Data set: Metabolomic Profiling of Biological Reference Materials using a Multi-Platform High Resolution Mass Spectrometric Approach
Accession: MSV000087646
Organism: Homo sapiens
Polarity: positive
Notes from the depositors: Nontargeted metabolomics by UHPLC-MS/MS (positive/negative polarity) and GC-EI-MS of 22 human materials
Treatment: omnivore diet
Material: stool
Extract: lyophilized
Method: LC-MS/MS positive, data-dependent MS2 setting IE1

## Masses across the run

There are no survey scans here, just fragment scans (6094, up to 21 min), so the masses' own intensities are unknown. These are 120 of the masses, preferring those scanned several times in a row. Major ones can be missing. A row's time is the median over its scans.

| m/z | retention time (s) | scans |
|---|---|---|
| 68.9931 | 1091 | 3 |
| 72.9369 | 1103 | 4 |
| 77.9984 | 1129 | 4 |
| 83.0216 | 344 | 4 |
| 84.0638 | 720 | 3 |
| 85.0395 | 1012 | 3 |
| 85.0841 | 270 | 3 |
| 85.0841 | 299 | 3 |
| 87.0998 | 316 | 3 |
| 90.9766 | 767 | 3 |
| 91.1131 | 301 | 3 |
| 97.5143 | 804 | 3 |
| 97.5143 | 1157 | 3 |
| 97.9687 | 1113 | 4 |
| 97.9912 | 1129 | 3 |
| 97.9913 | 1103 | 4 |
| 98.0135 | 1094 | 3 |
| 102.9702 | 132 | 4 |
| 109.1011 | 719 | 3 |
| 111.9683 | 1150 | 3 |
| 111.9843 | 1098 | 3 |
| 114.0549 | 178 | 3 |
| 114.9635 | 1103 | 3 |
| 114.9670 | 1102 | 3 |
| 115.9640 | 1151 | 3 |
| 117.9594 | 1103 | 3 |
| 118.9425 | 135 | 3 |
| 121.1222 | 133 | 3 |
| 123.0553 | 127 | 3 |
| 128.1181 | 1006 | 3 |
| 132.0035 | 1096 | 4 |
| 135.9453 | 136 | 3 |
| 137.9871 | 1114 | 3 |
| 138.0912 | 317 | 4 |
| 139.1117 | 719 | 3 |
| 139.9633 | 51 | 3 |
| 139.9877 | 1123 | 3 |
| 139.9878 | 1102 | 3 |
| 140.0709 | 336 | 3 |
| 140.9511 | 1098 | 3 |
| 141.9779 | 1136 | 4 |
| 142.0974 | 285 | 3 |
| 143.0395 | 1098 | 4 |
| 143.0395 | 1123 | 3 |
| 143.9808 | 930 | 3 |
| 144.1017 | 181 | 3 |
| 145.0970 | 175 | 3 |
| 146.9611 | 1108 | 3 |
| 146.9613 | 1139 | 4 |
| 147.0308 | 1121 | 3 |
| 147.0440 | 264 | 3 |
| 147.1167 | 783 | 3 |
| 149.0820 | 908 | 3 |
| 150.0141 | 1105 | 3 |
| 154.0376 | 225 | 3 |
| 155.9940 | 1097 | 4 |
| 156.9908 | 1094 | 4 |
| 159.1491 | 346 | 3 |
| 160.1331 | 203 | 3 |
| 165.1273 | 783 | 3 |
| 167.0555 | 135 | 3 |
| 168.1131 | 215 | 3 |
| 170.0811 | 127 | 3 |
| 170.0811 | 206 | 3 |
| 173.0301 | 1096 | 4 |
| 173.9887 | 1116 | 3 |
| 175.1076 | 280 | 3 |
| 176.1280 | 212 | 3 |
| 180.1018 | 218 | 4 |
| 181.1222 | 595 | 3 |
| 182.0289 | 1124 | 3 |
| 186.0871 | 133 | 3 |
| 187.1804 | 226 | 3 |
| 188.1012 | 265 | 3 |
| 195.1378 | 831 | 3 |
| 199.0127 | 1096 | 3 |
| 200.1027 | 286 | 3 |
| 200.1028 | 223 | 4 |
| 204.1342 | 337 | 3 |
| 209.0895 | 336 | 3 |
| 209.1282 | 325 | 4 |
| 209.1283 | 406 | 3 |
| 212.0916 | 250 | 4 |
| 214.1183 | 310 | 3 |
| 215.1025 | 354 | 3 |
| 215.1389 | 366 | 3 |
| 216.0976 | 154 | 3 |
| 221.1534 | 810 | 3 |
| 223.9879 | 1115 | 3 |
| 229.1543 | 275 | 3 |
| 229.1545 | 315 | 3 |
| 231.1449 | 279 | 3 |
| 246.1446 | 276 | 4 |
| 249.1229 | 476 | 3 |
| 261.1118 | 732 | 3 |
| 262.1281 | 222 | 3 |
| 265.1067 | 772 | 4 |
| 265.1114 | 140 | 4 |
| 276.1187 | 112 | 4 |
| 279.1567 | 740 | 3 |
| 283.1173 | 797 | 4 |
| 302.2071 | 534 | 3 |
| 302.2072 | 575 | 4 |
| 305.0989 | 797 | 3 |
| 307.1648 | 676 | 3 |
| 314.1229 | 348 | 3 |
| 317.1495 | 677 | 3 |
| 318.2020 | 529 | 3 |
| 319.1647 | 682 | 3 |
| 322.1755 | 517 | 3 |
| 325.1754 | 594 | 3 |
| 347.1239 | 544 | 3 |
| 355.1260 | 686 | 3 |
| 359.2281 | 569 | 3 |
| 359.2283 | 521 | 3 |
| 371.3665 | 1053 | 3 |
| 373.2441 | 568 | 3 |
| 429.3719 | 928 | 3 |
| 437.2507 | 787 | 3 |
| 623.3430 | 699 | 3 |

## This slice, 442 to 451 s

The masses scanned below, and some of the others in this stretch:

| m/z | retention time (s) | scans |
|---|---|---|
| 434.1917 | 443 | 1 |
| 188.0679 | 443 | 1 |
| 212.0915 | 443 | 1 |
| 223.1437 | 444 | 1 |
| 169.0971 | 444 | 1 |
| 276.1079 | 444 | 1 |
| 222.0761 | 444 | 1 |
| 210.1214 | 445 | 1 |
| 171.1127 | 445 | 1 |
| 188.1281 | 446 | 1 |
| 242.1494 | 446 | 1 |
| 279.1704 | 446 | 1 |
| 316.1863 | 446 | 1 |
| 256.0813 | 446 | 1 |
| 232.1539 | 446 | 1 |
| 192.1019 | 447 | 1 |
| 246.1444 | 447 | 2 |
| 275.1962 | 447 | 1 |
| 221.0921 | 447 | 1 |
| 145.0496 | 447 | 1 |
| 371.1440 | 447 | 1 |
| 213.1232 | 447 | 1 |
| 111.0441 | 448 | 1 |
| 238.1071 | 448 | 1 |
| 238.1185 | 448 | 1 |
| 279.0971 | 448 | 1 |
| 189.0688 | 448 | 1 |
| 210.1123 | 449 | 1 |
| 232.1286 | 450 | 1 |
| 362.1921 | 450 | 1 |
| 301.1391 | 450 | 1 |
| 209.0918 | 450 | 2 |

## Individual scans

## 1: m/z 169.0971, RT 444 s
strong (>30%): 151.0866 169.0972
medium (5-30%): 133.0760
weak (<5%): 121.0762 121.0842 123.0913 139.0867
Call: The ion is C8H13N2O2+. May be an in-source fragment.

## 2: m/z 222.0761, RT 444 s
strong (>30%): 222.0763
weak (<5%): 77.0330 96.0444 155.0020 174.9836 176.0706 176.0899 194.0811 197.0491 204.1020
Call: Neutral losses: CO to 194.0811, CH2O2 to 176.0706. Tentative composition C11H12NO4+. Another ion of the same compound would help confirm this.

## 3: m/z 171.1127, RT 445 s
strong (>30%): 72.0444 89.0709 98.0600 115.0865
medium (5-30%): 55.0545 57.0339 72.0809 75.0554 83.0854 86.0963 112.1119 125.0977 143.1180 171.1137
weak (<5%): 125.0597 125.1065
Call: Neutral losses: CO to 143.1180. C8H15N2O2+; most likely C8H14N2O2 as [M+H]+. No structure assigned.

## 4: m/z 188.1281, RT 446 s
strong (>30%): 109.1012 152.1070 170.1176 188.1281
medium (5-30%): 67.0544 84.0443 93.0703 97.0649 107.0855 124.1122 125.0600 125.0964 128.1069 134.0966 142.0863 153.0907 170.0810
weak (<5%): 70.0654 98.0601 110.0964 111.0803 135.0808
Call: The ion is C9H18NO3+.

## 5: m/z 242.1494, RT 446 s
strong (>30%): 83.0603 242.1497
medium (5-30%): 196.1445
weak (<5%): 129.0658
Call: C11H20N3O3+; most likely C11H19N3O3 as [M+H]+. No structure assigned. Likely class: Carboxylic acids and derivatives.
Candidates for C11H19N3O3 [M+H]+, with the chance of each:
- CCC(C)C(NC(=O)C1CCC(N)=N1)C(=O)O (in silico): 10%
- CC(C)CC(NC(=O)C1CCC(N)=N1)C(=O)O (in silico): 9%
- other: 81%

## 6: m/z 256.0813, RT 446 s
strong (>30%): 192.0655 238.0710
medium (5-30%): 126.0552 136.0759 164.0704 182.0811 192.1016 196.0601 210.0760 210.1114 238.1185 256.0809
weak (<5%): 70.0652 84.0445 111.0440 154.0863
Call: The ion is C11H14NO6+. Likely class: Carboxylic acids and derivatives.

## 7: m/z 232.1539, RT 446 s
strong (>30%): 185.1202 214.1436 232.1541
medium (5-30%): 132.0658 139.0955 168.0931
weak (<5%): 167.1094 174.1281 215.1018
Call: Neutral losses: H2O to 214.1436. By mass alone: 132.0658 C5H10NO3+.

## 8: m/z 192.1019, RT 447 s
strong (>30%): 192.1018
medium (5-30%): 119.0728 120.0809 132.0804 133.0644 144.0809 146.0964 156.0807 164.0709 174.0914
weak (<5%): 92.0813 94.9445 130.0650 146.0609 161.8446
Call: The ion is C11H14NO2+.

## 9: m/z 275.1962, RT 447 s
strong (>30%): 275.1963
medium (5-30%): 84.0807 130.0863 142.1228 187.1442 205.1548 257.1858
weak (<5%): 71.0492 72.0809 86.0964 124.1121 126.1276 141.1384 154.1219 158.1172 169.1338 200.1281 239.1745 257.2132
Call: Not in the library, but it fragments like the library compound (CC(=O)NC(CCCCNCC(C)O)C(=O)O) offset by +28.0313 = +C2H4. Formula C13H26N2O4, [M+H]+. The formula is firmer than the structure.

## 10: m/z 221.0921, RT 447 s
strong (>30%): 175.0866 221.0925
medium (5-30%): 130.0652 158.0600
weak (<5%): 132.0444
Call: C11H13N2O3+; most likely C11H12N2O3 as [M+H]+. No structure assigned. Likely class: Indoles and derivatives.
Candidates for C11H12N2O3 [M+H]+, with the chance of each:
- Oxindolylalanine, NC(CC1C(=O)Nc2ccccc21)C(=O)O: 59%
- O=C(O)C1CC2c3ccccc3NOC2N1: 4%
- 2-(3-amino-2-oxo-3,4-dihydro-1H-quinolin-4-yl)acetic acid, NC1C(=O)Nc2ccccc2C1CC(=O)O: 4%
- O=C(O)C1CC2(O)c3ccccc3NC2N1: 3%
- other: 30%

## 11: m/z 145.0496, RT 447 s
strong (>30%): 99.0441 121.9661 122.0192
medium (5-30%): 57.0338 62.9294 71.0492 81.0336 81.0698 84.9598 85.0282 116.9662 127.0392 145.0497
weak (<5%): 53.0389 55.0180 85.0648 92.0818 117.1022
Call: The ion is C6H9O4+.

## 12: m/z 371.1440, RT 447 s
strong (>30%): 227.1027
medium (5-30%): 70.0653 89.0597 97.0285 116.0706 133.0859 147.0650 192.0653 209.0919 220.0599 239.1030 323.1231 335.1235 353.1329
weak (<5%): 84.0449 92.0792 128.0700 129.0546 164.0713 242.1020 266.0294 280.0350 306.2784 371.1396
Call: The ion is C16H23N2O8+. Likely class: Carboxylic acids and derivatives.

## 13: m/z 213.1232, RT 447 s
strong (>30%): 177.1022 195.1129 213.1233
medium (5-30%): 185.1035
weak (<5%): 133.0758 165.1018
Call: C10H17N2O3+; most likely C10H16N2O3 as [M+H]+. No structure assigned. Likely class: Diazines.
Candidates for C10H16N2O3 [M+H]+, with the chance of each:
- OCCc1cnc(CCO)c(CCO)n1 (in silico): 15%
- CC(O)c1nc(CCO)cnc1CCO (in silico): 3%
- other: 82%

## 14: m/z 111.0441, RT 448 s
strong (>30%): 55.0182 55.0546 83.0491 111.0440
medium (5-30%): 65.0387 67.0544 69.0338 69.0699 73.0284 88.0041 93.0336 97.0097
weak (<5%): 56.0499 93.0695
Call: The ion is C6H7O2+.

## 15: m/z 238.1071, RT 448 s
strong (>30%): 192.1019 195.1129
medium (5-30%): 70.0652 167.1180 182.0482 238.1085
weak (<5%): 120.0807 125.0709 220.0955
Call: Neutral losses: CH2O2 to 192.1019. C12H16NO4+; most likely C12H15NO4 as [M+H]+. No structure assigned.

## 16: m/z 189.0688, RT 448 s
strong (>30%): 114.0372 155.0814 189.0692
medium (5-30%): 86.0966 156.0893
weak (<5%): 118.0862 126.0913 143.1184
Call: Neutral losses: H2S to 155.0814, C2H5NO2 to 114.0372. Tentative composition C7H13N2O2S+.

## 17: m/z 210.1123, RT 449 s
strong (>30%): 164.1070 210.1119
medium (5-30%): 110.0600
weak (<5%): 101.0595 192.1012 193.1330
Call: Neutral losses: CH2O2 to 164.1070. Tentatively 2-(2-hydroxyethylamino)-3-phenylpropanoic acid, O=C(O)C(Cc1ccccc1)NCCO (C11H15NO3, [M+H]+). Likely class: Carboxylic acids and derivatives.
Candidates for C11H15NO3 [M+H]+, with the chance of each:
- 2-(2-hydroxyethylamino)-3-phenylpropanoic acid, O=C(O)C(Cc1ccccc1)NCCO: 65%
- other: 35%

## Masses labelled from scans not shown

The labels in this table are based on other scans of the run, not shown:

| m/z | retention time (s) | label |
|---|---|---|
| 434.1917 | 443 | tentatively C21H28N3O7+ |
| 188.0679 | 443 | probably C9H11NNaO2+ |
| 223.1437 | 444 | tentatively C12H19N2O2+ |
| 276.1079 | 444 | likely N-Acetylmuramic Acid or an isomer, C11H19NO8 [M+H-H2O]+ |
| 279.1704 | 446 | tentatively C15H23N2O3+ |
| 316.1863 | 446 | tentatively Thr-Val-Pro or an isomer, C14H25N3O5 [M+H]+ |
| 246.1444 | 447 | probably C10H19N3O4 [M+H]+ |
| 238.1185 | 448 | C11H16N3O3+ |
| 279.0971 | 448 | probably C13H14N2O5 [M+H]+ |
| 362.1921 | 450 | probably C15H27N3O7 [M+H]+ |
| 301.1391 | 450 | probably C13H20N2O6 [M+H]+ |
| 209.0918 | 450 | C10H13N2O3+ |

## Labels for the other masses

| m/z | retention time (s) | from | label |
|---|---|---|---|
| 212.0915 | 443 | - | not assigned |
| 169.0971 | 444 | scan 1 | C8H13N2O2+ |
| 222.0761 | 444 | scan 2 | tentatively C11H12NO4+ |
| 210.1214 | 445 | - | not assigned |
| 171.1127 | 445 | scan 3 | probably C8H14N2O2 [M+H]+ |
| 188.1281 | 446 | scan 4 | C9H18NO3+ |
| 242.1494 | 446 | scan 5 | probably C11H19N3O3 [M+H]+ |
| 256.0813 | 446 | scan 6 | C11H14NO6+ |
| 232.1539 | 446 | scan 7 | not assigned |
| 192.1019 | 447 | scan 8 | C11H14NO2+ |
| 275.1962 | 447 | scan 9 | probably C13H26N2O4 [M+H]+ |
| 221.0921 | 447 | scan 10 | probably C11H12N2O3 [M+H]+ |
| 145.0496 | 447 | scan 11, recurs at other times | C6H9O4+ (perhaps background, or a peak's tail) |
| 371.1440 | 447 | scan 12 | C16H23N2O8+ |
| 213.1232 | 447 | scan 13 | probably C10H16N2O3 [M+H]+ |
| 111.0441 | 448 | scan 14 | C6H7O2+ |
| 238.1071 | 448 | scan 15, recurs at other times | probably C12H15NO4 [M+H]+ (perhaps background, or a peak's tail) |
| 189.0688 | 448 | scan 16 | tentatively C7H13N2O2S+ |
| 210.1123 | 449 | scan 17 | tentatively 2-(2-hydroxyethylamino)-3-phenylpropanoic acid, C11H15NO3 [M+H]+ |
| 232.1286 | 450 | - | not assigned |